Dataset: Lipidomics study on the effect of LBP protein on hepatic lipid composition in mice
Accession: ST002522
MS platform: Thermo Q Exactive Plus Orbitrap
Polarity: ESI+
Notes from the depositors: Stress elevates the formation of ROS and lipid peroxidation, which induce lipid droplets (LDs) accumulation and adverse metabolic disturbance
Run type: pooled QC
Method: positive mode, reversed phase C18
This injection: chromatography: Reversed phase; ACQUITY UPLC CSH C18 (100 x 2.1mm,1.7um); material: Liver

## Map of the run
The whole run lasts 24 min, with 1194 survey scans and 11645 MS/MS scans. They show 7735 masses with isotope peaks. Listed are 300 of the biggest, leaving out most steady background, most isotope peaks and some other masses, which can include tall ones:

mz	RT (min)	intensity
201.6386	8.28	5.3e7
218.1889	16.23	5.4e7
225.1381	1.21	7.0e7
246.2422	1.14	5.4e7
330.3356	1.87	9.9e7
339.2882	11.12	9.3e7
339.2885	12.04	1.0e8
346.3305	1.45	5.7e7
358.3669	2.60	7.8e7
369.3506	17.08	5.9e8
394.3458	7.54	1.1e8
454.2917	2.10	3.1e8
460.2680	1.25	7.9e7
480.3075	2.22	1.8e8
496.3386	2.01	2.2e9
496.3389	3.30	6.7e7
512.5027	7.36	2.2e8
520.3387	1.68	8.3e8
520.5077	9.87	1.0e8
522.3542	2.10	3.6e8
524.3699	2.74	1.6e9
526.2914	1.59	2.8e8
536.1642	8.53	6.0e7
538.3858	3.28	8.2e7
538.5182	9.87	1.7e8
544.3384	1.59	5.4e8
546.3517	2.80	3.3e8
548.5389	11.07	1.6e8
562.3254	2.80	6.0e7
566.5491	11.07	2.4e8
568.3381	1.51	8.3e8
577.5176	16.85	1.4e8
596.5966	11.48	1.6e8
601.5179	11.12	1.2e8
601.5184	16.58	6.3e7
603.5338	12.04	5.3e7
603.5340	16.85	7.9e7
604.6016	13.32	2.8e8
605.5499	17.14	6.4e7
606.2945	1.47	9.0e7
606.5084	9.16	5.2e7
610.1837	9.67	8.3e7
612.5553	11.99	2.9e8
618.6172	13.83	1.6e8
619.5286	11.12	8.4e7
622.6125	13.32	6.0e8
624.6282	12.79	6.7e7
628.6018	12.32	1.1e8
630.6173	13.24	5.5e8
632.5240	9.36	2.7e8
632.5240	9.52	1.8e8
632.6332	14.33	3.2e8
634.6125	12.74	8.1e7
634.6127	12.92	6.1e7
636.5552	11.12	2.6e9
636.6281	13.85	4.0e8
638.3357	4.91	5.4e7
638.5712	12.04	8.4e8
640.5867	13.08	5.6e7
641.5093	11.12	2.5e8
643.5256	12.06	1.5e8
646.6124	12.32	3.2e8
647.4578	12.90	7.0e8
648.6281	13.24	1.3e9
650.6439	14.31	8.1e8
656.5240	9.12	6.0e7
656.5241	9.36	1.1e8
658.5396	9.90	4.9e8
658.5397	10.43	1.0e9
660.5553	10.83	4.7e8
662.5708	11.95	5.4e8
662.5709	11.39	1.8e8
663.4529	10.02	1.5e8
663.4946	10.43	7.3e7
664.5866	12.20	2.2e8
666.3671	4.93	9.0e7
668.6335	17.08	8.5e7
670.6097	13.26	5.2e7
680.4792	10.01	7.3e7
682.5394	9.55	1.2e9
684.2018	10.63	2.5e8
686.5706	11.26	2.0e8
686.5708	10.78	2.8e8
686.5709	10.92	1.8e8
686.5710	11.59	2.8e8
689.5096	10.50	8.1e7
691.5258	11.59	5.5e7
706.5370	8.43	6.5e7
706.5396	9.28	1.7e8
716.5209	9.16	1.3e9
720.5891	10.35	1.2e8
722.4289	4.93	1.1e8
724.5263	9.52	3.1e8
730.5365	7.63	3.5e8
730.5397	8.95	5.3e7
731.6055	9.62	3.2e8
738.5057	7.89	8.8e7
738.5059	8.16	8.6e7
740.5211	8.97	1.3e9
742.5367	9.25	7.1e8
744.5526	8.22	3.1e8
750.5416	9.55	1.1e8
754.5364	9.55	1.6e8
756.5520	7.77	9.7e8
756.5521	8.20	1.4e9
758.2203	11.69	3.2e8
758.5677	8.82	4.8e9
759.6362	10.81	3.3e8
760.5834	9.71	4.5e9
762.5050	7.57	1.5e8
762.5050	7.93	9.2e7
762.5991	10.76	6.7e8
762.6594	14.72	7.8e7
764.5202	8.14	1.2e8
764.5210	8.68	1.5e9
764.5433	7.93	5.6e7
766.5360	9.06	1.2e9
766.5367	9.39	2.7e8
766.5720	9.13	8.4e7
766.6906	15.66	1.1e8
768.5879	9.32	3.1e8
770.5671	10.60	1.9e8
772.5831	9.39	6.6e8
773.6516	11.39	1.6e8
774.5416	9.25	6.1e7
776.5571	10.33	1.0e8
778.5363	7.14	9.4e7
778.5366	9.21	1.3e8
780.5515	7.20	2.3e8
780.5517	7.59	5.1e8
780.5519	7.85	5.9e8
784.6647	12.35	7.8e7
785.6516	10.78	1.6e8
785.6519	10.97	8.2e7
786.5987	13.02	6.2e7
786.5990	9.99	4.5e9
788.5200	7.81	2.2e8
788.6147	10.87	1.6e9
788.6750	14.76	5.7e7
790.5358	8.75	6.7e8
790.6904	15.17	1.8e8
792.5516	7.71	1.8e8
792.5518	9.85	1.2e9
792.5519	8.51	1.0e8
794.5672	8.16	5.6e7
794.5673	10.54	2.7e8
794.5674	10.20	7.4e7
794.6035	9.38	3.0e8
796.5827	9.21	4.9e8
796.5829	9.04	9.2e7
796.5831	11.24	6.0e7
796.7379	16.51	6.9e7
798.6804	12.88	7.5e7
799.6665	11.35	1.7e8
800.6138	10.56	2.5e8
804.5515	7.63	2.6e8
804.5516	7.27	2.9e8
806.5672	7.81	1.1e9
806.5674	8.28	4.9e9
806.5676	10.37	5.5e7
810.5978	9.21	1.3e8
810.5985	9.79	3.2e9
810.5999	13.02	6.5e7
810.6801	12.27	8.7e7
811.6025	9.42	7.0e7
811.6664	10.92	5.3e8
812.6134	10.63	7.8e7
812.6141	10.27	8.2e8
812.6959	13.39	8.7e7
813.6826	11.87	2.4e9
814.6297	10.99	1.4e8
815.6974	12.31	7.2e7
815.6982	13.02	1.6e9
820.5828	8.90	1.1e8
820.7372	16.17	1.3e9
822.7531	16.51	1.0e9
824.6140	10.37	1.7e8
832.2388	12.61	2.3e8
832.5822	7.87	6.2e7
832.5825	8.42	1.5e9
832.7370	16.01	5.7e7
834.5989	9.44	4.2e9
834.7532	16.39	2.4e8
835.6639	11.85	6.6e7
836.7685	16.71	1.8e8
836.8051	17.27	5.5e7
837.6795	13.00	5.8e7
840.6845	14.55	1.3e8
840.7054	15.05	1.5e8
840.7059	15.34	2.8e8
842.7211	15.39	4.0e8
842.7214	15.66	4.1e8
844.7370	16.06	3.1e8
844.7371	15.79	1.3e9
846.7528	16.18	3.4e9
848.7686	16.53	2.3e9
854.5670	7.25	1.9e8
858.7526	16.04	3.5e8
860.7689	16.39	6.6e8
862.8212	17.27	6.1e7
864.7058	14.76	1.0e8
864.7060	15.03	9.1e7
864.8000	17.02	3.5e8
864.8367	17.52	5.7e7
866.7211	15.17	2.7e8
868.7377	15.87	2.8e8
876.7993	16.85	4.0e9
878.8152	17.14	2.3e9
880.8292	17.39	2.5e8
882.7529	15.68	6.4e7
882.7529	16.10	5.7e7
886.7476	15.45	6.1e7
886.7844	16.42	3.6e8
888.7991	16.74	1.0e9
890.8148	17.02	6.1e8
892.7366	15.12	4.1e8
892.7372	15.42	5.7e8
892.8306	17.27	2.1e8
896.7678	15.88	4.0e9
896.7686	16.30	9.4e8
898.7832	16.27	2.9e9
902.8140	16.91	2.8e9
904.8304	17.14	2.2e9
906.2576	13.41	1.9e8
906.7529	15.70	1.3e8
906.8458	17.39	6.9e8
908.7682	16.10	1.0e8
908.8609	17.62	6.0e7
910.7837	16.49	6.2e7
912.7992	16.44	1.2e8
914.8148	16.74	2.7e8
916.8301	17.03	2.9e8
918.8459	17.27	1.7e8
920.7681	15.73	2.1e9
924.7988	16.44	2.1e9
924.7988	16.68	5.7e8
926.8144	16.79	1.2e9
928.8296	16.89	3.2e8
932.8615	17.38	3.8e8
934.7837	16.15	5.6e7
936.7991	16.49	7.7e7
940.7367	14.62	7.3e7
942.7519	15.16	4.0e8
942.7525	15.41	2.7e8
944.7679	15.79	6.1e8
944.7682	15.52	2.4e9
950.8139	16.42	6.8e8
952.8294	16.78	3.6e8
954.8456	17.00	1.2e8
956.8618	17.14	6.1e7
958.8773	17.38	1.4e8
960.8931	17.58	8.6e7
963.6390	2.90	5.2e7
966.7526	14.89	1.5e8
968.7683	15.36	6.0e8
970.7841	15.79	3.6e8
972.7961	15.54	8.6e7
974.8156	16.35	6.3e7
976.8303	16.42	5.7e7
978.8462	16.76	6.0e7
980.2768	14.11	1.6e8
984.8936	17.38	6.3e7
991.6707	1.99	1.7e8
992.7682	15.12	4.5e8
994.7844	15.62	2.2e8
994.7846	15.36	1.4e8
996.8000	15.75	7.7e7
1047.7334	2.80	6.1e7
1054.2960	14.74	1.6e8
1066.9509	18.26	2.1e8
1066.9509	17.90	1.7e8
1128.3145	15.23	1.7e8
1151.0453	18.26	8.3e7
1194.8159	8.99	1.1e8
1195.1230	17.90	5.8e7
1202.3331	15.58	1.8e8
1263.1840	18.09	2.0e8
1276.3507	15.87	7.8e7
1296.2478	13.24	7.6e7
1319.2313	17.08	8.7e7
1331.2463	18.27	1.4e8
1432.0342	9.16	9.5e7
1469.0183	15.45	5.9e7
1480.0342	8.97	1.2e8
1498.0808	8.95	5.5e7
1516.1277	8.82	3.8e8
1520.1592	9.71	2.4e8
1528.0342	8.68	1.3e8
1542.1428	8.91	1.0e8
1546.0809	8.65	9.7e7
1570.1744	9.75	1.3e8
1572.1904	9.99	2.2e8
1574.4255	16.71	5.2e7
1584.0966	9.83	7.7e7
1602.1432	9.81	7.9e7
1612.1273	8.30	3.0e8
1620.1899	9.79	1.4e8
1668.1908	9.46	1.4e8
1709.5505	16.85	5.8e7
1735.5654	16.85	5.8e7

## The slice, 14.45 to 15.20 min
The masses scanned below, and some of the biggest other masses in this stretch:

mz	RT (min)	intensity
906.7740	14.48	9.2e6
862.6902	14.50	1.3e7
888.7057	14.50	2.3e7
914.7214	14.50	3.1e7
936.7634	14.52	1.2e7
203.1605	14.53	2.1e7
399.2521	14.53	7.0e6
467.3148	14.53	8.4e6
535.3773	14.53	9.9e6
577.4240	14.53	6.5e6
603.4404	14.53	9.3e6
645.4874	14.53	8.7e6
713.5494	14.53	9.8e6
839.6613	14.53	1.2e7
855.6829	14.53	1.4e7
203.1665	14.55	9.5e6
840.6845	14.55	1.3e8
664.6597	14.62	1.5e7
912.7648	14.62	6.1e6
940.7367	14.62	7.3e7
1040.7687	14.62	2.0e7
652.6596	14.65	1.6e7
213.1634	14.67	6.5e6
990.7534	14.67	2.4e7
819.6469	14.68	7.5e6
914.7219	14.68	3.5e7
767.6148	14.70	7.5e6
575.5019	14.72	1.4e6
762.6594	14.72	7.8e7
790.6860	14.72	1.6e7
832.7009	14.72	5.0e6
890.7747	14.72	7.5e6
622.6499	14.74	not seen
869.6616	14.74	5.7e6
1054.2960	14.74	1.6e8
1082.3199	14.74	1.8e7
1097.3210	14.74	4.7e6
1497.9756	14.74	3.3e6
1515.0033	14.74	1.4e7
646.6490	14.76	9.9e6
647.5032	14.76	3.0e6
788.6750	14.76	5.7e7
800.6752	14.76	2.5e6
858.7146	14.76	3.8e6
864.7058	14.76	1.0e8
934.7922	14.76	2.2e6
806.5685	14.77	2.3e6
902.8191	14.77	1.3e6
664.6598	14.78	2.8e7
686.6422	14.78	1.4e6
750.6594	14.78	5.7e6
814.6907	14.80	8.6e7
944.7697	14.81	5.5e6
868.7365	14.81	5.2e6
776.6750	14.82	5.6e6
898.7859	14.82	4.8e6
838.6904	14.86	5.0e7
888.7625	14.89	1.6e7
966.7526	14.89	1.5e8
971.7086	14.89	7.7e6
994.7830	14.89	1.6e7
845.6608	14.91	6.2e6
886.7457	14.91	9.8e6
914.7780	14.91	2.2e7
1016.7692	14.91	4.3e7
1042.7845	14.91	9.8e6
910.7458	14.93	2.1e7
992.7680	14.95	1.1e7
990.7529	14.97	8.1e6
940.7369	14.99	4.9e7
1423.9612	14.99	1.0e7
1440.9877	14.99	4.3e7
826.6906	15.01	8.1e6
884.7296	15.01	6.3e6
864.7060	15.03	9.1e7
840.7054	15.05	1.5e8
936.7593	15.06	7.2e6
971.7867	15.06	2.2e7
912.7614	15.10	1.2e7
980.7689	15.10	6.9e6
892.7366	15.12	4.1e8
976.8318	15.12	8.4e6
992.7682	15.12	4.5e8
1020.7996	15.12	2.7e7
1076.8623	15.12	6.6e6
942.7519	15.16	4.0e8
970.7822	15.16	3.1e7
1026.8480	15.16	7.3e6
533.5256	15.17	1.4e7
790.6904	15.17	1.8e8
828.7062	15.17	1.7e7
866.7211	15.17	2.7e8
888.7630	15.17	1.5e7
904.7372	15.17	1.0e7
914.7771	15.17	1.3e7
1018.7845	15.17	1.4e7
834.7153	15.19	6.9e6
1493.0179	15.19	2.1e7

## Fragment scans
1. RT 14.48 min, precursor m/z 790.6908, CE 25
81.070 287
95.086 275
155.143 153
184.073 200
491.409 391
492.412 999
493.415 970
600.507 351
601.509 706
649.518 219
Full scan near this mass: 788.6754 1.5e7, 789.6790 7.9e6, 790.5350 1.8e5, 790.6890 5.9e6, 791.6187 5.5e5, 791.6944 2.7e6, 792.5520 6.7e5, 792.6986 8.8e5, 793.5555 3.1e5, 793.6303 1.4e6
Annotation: Tentative composition C49H92NO6+. (p = 0.89).
Peaks:
m/z 81.070 C6H9+
m/z 95.086 C7H11+
m/z 155.143 C10H19O+
m/z 491.409 C31H55O4+
m/z 493.415 C30H55NO4+•
m/z 601.509 C38H67NO4+•

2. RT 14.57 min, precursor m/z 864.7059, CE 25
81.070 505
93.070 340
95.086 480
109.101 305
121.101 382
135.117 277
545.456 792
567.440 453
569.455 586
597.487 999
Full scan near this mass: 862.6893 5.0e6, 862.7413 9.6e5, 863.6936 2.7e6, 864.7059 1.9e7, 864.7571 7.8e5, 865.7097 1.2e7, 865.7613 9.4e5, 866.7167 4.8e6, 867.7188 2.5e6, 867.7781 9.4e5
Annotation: [M+NH4]+ of TG 52:8, C55H90O6 (rule-based lipid annotation).
Peaks:
m/z 81.070 C6H9+
m/z 93.070 C7H9+
m/z 95.086 C7H11+
m/z 109.101 C8H13+
m/z 121.101 C9H13+
m/z 135.117 C10H15+
m/z 545.456 C35H61O4+
m/z 567.440 C37H59O4+
m/z 569.455 C37H61O4+
m/z 597.487 C39H65O4+

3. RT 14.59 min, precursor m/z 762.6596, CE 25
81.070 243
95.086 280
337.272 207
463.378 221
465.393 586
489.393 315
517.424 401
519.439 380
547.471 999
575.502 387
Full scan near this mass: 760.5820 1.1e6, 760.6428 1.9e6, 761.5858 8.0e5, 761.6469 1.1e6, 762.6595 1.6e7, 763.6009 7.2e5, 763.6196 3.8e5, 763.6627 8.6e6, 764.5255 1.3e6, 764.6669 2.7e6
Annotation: Lipid: TG 44:3 (C47H84O6, [M+NH4]+).
Peaks:
m/z 81.070 C6H9+
m/z 95.086 C7H11+
m/z 463.378 C29H51O4+
m/z 465.393 C29H53O4+
m/z 489.393 C31H53O4+
m/z 517.424 C33H57O4+
m/z 519.439 C33H59O4+
m/z 547.471 C35H63O4+
m/z 575.502 C37H67O4+

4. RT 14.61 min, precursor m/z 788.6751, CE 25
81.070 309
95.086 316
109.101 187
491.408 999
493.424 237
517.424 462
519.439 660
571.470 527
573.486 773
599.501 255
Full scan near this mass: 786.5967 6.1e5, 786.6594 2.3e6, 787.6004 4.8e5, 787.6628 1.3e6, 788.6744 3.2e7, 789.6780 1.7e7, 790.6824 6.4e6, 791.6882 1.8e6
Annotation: triacylglycerol; TG 46:4; C49H86O6; [M+NH4]+.
Peaks:
m/z 81.070 C6H9+
m/z 95.086 C7H11+
m/z 109.101 C8H13+
m/z 491.408 C31H55O4+
m/z 493.424 C31H57O4+
m/z 517.424 C33H57O4+

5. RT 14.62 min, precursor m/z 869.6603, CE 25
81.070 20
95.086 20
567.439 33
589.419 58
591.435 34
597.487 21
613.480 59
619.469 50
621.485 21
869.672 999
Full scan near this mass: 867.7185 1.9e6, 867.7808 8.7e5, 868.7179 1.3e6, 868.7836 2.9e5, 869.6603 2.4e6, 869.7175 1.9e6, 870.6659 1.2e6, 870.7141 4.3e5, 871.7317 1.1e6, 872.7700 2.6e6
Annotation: Elutes with scan 2, and the two masses fit one molecule, C55H90O6, as [M+NH4]+ there and [M+Na]+ here. That would make the ion C55H90NaO6+.
Peaks:
m/z 81.070 C6H9+
m/z 95.086 C7H11+
m/z 567.439 C35H60NaO4+
m/z 613.480 C37H66NaO5+
m/z 619.469 C39H64NaO4+
m/z 621.485 C39H66NaO4+
m/z 869.672 C55H90NaO6+ (precursor)

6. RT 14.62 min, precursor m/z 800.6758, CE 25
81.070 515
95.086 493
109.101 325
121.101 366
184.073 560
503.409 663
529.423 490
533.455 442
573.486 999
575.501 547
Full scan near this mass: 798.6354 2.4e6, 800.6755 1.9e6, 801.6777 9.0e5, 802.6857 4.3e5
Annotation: triacylglycerol; TG 47:5; C50H86O6; [M+NH4]+.
Peaks:
m/z 81.070 C6H9+
m/z 95.086 C7H11+
m/z 109.101 C8H13+
m/z 121.101 C9H13+
m/z 503.409 C32H55O4+
m/z 533.455 C34H61O4+
m/z 573.486 C37H65O4+

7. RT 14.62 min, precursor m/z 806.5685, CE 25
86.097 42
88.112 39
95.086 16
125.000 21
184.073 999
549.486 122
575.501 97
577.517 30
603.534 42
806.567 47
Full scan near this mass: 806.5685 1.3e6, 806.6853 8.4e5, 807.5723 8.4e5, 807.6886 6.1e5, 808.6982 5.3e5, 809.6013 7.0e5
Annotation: phosphatidylcholine; PC 38:6; C46H80NO8P; [M+H]+.
Peaks:
m/z 86.097 C5H12N+
m/z 184.073 C5H15NO4P+
m/z 549.486 C35H65O4+
m/z 603.534 C39H71O4+
m/z 806.567 C46H81NO8P+ (precursor)

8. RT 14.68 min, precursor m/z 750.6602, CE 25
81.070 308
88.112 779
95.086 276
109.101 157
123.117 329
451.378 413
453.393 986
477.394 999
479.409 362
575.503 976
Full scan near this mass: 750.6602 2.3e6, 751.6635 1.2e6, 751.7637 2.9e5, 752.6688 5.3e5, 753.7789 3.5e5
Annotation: Tentative composition C46H88NO6+. (p = 0.87).
Peaks:
m/z 81.070 C6H9+
m/z 95.086 C7H11+
m/z 109.101 C8H13+
m/z 123.117 C9H15+
m/z 451.378 C28H51O4+
m/z 453.393 C28H53O4+
m/z 477.394 C30H53O4+
m/z 479.409 C30H55O4+
m/z 575.503 C37H67O4+

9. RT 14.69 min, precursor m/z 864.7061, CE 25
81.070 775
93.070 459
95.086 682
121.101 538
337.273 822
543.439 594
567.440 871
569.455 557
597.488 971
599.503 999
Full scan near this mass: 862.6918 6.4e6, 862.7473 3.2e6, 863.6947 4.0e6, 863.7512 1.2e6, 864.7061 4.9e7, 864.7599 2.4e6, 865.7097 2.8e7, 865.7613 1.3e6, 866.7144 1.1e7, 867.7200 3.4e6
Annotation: [M+NH4]+ of TG 52:8, C55H90O6 (rule-based lipid annotation).
Peaks:
m/z 81.070 C6H9+
m/z 93.070 C7H9+
m/z 95.086 C7H11+
m/z 121.101 C9H13+
m/z 337.273 C21H37O3+
m/z 543.439 C35H59O4+
m/z 567.440 C37H59O4+
m/z 569.455 C37H61O4+
m/z 597.488 C39H65O4+
m/z 599.503 C39H67O4+

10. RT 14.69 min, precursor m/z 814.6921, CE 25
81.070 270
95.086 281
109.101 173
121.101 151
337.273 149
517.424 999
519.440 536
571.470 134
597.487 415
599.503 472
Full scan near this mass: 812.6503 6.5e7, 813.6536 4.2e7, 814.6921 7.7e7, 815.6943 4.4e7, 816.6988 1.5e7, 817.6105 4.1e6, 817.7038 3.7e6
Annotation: Level 3: TG 48:5 | C51H88O6 | [M+NH4]+.
Peaks:
m/z 81.070 C6H9+
m/z 95.086 C7H11+
m/z 109.101 C8H13+
m/z 121.101 C9H13+
m/z 337.273 C21H37O3+
m/z 517.424 C33H57O4+
m/z 519.440 C33H59O4+
m/z 597.487 C39H65O4+
m/z 599.503 C39H67O4+

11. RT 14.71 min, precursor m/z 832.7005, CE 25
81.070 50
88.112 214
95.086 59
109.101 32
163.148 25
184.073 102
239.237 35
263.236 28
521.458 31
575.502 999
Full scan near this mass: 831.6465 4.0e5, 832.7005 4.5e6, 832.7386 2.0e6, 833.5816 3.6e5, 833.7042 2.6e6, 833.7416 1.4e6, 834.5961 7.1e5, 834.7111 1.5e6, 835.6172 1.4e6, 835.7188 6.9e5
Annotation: Tentative composition C51H94NO7+. Another ion of the same compound would help confirm this. (p = 0.60).
Peaks:
m/z 81.070 C6H9+
m/z 88.112 C5H14N+
m/z 95.086 C7H11+
m/z 575.502 C37H67O4+

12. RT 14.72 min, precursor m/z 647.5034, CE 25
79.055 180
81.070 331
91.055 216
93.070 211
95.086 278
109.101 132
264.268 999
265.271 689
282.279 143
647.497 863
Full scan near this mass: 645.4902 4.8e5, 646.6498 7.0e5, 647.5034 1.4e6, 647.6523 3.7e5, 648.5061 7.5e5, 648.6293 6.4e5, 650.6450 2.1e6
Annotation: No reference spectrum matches. No formula scored well. Small ions: 109.101 C8H13+, 95.086 C7H11+, 93.070 C7H9+, 91.055 C7H7+, 81.070 C6H9+, 79.055 C6H7+. Possible markers: 91.055 (benzyl or tropylium).

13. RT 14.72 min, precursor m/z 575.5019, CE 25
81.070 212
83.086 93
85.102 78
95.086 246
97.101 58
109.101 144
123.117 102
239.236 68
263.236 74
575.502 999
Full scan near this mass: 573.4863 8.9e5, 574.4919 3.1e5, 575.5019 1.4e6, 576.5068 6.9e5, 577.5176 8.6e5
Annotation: Tentative composition C37H67O4+. This spectrum alone may not be enough to confirm it. (p = 0.67).
Peaks:
m/z 81.070 C6H9+
m/z 83.086 C6H11+
m/z 85.102 C6H13+
m/z 95.086 C7H11+
m/z 97.101 C7H13+
m/z 109.101 C8H13+
m/z 123.117 C9H15+
m/z 239.236 C16H31O+
m/z 263.236 C18H31O+
m/z 575.502 C37H67O4+ (precursor)

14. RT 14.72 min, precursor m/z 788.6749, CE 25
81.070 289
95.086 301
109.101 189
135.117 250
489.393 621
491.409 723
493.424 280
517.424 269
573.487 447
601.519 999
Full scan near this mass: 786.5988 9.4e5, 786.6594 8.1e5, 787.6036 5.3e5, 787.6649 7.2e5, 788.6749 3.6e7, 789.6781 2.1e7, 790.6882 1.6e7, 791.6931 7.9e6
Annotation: Level 3: TG 46:4 | C49H86O6 | [M+NH4]+.
Peaks:
m/z 81.070 C6H9+
m/z 95.086 C7H11+
m/z 109.101 C8H13+
m/z 135.117 C10H15+
m/z 489.393 C31H53O4+
m/z 491.409 C31H55O4+
m/z 493.424 C31H57O4+
m/z 517.424 C33H57O4+
m/z 573.487 C37H65O4+
m/z 601.519 C39H69O4+

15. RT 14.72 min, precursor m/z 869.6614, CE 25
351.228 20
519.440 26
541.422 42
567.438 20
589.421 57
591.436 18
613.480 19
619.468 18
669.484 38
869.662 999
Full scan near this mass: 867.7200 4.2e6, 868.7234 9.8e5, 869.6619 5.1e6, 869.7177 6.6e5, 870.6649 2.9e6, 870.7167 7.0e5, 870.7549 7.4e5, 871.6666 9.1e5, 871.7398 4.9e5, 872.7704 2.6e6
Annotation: Elutes with scan 2, and the two masses fit one molecule, C55H90O6, as [M+NH4]+ there and [M+Na]+ here. That would make the ion C55H90NaO6+.
Peaks:
m/z 351.228 C22H32NaO2+
m/z 541.422 C33H58NaO4+
m/z 567.438 C35H60NaO4+
m/z 589.421 C37H58NaO4+
m/z 613.480 C37H66NaO5+
m/z 619.468 C39H64NaO4+
m/z 669.484 C43H66NaO4+
m/z 869.662 C55H90NaO6+ (precursor)

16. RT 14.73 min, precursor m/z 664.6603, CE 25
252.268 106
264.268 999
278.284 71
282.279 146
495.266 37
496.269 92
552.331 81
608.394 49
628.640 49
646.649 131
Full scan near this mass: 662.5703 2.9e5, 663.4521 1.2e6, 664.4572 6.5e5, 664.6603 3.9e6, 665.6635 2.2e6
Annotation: [M+H]+ of Cer 18:1;O2/25:0, C43H85NO3 (rule-based lipid annotation).
Peaks:
m/z 252.268 C17H34N+
m/z 264.268 C18H34N+
m/z 278.284 C19H36N+
m/z 282.279 C18H36NO+
m/z 628.640 C43H82NO+ loss of 2 H2O
m/z 646.649 C43H84NO2+ loss of H2O

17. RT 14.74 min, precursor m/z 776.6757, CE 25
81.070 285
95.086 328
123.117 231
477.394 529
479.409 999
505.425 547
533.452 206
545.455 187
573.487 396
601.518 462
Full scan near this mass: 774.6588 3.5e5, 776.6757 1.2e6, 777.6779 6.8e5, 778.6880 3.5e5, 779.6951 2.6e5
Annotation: Lipid: TG 45:3 (C48H86O6, [M+NH4]+). Only the total of carbons and double bonds is known.
Peaks:
m/z 81.070 C6H9+
m/z 95.086 C7H11+
m/z 123.117 C9H15+
m/z 477.394 C30H53O4+
m/z 479.409 C30H55O4+
m/z 505.425 C32H57O4+
m/z 573.487 C37H65O4+
m/z 601.518 C39H69O4+

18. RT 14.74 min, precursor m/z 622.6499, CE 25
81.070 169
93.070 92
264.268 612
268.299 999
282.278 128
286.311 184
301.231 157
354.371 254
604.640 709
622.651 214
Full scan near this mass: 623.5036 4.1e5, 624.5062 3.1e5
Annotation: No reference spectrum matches. No formula scored well. Small ions: 93.070 C7H9+, 81.070 C6H9+.

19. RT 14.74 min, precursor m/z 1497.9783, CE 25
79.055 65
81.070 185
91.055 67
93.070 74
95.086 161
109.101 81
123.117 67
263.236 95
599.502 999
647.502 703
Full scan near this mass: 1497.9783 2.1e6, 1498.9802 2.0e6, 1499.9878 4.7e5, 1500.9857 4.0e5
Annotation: The ion is C85H143O17P2+. Some main peaks are unassigned, so the spectrum may be mixed.

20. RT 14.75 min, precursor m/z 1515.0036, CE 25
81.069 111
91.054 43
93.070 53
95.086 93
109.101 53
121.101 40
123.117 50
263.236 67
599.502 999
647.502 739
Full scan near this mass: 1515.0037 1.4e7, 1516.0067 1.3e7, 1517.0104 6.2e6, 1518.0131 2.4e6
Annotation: Tentative composition C85H146NO17P2+. Some main peaks are unassigned, so the spectrum may be mixed.

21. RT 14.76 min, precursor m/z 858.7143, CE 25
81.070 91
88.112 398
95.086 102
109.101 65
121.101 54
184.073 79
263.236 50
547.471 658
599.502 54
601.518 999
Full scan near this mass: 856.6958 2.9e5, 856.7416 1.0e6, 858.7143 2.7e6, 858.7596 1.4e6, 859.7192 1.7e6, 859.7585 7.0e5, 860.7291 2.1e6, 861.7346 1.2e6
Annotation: Tentative composition C53H96NO7+. (p = 0.58).
Peaks:
m/z 81.070 C6H9+
m/z 95.086 C7H11+
m/z 109.101 C8H13+
m/z 121.101 C9H13+
m/z 263.236 C18H31O+
m/z 547.471 C35H63O4+
m/z 599.502 C39H67O4+
m/z 601.518 C39H69O4+

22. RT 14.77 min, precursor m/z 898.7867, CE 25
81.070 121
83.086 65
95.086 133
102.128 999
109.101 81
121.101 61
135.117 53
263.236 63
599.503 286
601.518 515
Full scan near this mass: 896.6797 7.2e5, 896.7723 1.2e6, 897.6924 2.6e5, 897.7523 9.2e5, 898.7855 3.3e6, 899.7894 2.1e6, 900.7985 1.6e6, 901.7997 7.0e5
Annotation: Tentative composition C57H104NO6+. (p = 0.80).
Peaks:
m/z 81.070 C6H9+
m/z 83.086 C6H11+
m/z 95.086 C7H11+
m/z 109.101 C8H13+
m/z 121.101 C9H13+
m/z 135.117 C10H15+
m/z 599.503 C39H67O4+
m/z 601.518 C39H69O4+

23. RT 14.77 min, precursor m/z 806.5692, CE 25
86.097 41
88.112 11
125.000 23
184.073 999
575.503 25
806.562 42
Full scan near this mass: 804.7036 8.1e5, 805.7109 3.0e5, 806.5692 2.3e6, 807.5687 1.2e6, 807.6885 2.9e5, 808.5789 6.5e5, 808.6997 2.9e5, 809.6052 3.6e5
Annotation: phosphatidylcholine; PC 38:6; C46H80NO8P; [M+H]+.
Peaks:
m/z 86.097 C5H12N+
m/z 184.073 C5H15NO4P+
m/z 806.562 C46H81NO8P+ (precursor)

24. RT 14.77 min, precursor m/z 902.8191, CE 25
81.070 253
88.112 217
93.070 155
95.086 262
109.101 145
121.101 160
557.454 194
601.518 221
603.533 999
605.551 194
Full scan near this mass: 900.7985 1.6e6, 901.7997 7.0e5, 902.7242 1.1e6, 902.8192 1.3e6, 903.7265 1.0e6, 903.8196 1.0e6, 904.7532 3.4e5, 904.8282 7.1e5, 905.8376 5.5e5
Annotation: The ion is C57H108NO6+. A better scan would help confirm this. (p = 0.96).
Peaks:
m/z 81.070 C6H9+
m/z 93.070 C7H9+
m/z 95.086 C7H11+
m/z 109.101 C8H13+
m/z 121.101 C9H13+
m/z 601.518 C39H69O4+
m/z 603.533 C39H71O4+
m/z 605.551 C39H73O4+

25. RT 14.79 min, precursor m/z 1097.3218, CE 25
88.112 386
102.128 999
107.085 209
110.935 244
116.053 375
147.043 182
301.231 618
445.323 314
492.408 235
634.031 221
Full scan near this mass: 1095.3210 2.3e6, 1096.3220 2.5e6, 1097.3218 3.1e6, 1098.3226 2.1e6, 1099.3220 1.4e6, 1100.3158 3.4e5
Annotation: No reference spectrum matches. No formula scored well. Small ions: 107.085 C8H11+, 102.128 C6H16N+, 88.112 C5H14N+.

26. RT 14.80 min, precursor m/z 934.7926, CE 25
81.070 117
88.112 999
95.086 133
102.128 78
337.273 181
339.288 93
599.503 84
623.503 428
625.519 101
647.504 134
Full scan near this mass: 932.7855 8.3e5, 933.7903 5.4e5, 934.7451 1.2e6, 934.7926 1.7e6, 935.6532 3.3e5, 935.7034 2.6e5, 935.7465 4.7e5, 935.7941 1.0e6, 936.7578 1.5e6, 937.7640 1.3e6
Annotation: Tentative composition C57H106NO8+. What was isolated is the M+2 isotope of that ion. (p = 0.52)

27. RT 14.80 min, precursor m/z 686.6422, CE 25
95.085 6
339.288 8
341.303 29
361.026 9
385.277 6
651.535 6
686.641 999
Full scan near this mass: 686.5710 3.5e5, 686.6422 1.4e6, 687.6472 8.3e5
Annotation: Comes out with scan 16, and together they fit one molecule, C43H85NO3, as [M+H]+ there and [M+Na]+ here. The ion is then C43H85NNaO3+.

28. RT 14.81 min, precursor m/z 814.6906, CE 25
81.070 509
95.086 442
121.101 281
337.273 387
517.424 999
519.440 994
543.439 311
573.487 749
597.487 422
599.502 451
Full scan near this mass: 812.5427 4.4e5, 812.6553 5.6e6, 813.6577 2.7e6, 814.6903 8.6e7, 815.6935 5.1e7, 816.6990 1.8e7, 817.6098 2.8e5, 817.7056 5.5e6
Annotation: Lipid: TG 48:5 (C51H88O6, [M+NH4]+).
Peaks:
m/z 81.070 C6H9+
m/z 95.086 C7H11+
m/z 121.101 C9H13+
m/z 337.273 C21H37O3+
m/z 517.424 C33H57O4+
m/z 519.440 C33H59O4+
m/z 543.439 C35H59O4+
m/z 573.487 C37H65O4+
m/z 597.487 C39H65O4+
m/z 599.502 C39H67O4+

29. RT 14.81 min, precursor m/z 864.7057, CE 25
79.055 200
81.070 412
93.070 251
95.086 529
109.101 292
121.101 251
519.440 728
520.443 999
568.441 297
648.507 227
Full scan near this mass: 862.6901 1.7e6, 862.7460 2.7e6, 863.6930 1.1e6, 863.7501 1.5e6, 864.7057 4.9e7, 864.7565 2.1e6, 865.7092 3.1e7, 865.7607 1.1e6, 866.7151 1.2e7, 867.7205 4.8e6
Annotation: Level 3: TG 52:8 | C55H90O6 | [M+NH4]+.
Peaks:
m/z 79.055 C6H7+
m/z 81.070 C6H9+
m/z 93.070 C7H9+
m/z 95.086 C7H11+
m/z 109.101 C8H13+
m/z 121.101 C9H13+
m/z 519.440 C33H59O4+

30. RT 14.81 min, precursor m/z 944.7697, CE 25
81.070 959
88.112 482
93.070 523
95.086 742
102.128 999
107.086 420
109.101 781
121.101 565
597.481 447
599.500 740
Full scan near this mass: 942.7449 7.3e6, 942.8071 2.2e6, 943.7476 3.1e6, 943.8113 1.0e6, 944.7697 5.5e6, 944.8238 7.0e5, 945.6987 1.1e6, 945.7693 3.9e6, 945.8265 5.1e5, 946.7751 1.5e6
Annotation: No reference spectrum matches. No formula scored well. Small ions: 121.101 C9H13+, 109.101 C8H13+, 107.086 C8H11+, 102.128 C6H16N+, 95.086 C7H11+, 93.070 C7H9+, 88.112 C5H14N+, 81.070 C6H9+.

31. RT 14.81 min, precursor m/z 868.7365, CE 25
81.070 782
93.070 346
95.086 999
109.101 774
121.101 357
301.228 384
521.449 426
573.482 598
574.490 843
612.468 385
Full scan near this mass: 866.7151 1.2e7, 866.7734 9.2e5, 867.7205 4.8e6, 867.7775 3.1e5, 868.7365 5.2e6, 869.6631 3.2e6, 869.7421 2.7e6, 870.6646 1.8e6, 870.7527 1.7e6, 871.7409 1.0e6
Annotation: Tentative composition C55H98NO6+. (p = 0.86). Class: Glycerolipids.
Peaks:
m/z 81.070 C6H9+
m/z 93.070 C7H9+
m/z 95.086 C7H11+
m/z 109.101 C8H13+
m/z 121.101 C9H13+

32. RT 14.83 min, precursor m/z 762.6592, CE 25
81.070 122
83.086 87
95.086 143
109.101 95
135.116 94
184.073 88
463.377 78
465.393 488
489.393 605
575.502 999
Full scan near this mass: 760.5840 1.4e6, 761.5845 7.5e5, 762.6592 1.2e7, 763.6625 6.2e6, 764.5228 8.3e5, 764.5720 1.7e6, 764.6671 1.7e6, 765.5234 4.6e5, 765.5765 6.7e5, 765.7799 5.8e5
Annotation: triacylglycerol; TG 44:3; C47H84O6; [M+NH4]+. Sum composition; the individual chains are not resolved.
Peaks:
m/z 81.070 C6H9+
m/z 83.086 C6H11+
m/z 95.086 C7H11+
m/z 109.101 C8H13+
m/z 135.116 C10H15+
m/z 463.377 C29H51O4+
m/z 465.393 C29H53O4+
m/z 489.393 C31H53O4+
m/z 575.502 C37H67O4+

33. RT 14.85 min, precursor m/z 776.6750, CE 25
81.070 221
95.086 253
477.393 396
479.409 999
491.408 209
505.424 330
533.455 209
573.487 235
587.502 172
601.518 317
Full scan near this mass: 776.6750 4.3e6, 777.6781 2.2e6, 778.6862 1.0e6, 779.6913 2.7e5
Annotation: Level 3: TG 45:3 | C48H86O6 | [M+NH4]+.
Peaks:
m/z 81.070 C6H9+
m/z 95.086 C7H11+
m/z 477.393 C30H53O4+
m/z 479.409 C30H55O4+
m/z 491.408 C31H55O4+
m/z 505.424 C32H57O4+
m/z 533.455 C34H61O4+
m/z 573.487 C37H65O4+
m/z 587.502 C38H67O4+
m/z 601.518 C39H69O4+

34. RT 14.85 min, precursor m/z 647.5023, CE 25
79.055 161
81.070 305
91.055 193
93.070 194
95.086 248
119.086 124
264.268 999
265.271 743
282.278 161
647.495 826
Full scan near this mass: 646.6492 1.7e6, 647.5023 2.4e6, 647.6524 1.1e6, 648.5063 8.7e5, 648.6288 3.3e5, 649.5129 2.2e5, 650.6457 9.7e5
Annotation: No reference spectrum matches. No formula scored well. Small ions: 119.086 C9H11+, 95.086 C7H11+, 93.070 C7H9+, 91.055 C7H7+, 81.070 C6H9+, 79.055 C6H7+. Possible markers: 91.055 (benzyl or tropylium).

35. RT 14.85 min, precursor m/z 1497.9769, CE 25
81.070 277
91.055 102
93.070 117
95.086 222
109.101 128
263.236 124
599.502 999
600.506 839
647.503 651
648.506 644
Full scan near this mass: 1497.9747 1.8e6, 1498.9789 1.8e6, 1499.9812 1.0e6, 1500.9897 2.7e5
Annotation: The ion is C85H143O17P2+. Some main peaks are unassigned, so the spectrum may be mixed.

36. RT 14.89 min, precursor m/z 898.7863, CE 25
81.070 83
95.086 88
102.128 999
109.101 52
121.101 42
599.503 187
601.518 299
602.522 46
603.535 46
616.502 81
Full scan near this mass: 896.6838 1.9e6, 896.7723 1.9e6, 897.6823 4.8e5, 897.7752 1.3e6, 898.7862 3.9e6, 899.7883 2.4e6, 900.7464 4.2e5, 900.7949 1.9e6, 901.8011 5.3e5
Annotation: Tentative composition C57H104NO6+. (p = 0.80).
Peaks:
m/z 81.070 C6H9+
m/z 95.086 C7H11+
m/z 109.101 C8H13+
m/z 121.101 C9H13+
m/z 599.503 C39H67O4+
m/z 601.518 C39H69O4+
m/z 603.535 C39H71O4+

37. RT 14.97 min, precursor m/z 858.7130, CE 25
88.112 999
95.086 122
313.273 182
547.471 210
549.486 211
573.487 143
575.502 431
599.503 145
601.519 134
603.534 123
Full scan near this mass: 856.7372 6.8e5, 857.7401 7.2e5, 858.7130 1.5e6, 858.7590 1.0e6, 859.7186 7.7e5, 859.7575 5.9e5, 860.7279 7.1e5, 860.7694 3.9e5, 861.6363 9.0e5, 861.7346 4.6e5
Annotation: Tentative composition C53H96NO7+. (p = 0.70).
Peaks:
m/z 95.086 C7H11+
m/z 547.471 C35H63O4+
m/z 573.487 C37H65O4+
m/z 575.502 C37H67O4+
m/z 599.503 C39H67O4+
m/z 601.519 C39H69O4+
m/z 603.534 C39H71O4+

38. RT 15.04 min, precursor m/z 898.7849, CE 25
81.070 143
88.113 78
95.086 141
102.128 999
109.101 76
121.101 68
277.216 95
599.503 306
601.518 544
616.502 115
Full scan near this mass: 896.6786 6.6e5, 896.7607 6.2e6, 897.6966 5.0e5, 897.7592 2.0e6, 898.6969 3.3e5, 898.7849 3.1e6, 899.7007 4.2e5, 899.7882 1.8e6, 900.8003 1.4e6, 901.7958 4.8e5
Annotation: Tentative composition C57H104NO6+. (p = 0.80). Class: Glycerolipids.
Peaks:
m/z 81.070 C6H9+
m/z 95.086 C7H11+
m/z 109.101 C8H13+
m/z 121.101 C9H13+
m/z 277.216 C18H29O2+
m/z 599.503 C39H67O4+
m/z 601.518 C39H69O4+

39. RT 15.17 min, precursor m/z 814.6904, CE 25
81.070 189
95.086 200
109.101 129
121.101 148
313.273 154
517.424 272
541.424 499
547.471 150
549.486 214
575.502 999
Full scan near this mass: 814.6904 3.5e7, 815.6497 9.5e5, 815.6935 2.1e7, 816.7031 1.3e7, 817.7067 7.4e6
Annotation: Lipid: TG 48:5 (C51H88O6, [M+NH4]+).
Peaks:
m/z 81.070 C6H9+
m/z 95.086 C7H11+
m/z 109.101 C8H13+
m/z 121.101 C9H13+
m/z 313.273 C19H37O3+
m/z 517.424 C33H57O4+
m/z 541.424 C35H57O4+
m/z 547.471 C35H63O4+
m/z 549.486 C35H65O4+
m/z 575.502 C37H67O4+

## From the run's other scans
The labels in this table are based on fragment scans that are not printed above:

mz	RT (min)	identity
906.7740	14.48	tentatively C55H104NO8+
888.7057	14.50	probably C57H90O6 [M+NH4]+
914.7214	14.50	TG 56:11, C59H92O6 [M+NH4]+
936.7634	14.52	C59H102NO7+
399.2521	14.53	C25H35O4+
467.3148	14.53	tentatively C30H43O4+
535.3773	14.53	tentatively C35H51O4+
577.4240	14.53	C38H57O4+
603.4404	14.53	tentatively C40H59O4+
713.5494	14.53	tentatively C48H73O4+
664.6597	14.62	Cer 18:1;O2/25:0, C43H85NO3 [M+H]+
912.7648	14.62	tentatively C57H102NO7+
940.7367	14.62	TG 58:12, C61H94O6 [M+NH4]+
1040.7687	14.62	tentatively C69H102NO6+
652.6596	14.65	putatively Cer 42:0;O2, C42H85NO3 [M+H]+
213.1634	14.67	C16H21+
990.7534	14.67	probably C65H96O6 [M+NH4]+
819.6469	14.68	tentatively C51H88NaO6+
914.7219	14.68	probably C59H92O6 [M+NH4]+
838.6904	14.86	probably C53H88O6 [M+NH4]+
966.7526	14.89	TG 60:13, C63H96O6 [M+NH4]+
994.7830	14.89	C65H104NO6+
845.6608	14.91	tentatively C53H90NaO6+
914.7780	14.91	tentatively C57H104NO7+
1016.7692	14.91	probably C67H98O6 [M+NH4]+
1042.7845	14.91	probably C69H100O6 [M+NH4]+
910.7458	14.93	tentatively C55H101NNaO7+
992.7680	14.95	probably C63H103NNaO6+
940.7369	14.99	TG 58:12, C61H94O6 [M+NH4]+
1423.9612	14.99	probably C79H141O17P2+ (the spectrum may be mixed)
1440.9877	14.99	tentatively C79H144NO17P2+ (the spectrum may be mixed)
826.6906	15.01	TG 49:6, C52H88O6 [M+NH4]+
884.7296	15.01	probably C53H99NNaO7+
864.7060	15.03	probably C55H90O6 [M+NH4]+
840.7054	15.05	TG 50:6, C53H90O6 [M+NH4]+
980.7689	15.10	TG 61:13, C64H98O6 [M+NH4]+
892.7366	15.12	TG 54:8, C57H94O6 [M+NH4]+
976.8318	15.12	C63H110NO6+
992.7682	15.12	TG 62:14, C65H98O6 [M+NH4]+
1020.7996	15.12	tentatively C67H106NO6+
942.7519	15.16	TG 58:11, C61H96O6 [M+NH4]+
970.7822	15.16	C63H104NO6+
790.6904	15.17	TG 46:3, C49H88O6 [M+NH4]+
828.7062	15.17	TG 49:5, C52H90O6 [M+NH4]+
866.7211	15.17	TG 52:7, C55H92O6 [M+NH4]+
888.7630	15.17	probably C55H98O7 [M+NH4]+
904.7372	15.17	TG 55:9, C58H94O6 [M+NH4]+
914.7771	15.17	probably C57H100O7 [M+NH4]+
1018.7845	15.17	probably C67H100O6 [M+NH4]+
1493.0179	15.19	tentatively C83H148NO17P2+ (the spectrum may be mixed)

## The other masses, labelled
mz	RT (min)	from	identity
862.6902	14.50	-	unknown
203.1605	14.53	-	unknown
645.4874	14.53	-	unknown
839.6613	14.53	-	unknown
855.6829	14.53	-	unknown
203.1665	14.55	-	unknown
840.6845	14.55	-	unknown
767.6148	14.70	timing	probably [M+Na]+ of the molecule that gives 762.6594 (TG 44:3)
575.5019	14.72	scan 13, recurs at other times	tentatively C37H67O4+ (perhaps background, or a peak's tail)
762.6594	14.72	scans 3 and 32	TG 44:3, C47H84O6 [M+NH4]+
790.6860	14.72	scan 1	tentatively C49H92NO6+
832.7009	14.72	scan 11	tentatively C51H94NO7+
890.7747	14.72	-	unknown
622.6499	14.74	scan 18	unknown
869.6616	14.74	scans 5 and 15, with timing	probably [M+Na]+ of the molecule that gives 864.7058 (TG 52:8)
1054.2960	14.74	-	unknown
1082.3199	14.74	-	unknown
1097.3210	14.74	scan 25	unknown
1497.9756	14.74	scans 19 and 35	probably C85H143O17P2+ (the spectrum may be mixed)
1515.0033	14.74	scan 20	tentatively C85H146NO17P2+ (the spectrum may be mixed)
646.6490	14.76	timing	probably [M+H-H2O]+ of the molecule that gives 664.6598 (Cer 18:1;O2/25:0)
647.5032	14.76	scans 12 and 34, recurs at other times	unknown (perhaps background, or a peak's tail)
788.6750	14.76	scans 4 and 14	TG 46:4, C49H86O6 [M+NH4]+
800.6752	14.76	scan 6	TG 47:5, C50H86O6 [M+NH4]+
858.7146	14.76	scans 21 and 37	tentatively C53H96NO7+
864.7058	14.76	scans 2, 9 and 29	TG 52:8, C55H90O6 [M+NH4]+
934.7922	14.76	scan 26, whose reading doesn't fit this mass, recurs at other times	unknown (perhaps background, or a peak's tail)
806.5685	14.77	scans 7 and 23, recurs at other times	PC 38:6, C46H80NO8P [M+H]+ (perhaps background, or a peak's tail)
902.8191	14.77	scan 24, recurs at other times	probably C57H108NO6+ (perhaps background, or a peak's tail)
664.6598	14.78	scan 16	Cer 18:1;O2/25:0, C43H85NO3 [M+H]+
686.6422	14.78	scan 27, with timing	probably [M+Na]+ of the molecule that gives 664.6598 (Cer 18:1;O2/25:0)
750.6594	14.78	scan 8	tentatively C46H88NO6+
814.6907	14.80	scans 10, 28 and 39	TG 48:5, C51H88O6 [M+NH4]+
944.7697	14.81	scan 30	unknown
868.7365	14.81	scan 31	tentatively C55H98NO6+
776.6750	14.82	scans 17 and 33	TG 45:3, C48H86O6 [M+NH4]+
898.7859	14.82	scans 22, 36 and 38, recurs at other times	tentatively C57H104NO6+ (perhaps background, or a peak's tail)
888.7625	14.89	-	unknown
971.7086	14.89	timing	probably [M+Na]+ of the molecule that gives 966.7526 (TG 60:13)
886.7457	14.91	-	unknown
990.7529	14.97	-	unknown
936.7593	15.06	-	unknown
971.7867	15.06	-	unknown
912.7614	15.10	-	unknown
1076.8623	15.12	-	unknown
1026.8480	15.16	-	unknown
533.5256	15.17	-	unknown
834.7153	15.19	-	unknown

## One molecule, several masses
- At 14.72 min, 2 masses probably come from one molecule, TG 44:3 (C47H84O6): 762.6594 [M+NH4]+ and 767.6148 [M+Na]+.
- At 14.76 min, 2 masses probably come from one molecule, TG 52:8 (C55H90O6): 864.7058 [M+NH4]+ and 869.6616 [M+Na]+.
- At 14.78 min, 3 masses probably come from one molecule, Cer 18:1;O2/25:0 (C43H85NO3): 664.6598 [M+H]+, 686.6422 [M+Na]+ and 646.6490 [M+H-H2O]+.
- At 14.89 min, 2 masses probably come from one molecule, TG 60:13 (C63H96O6): 966.7526 [M+NH4]+ and 971.7086 [M+Na]+.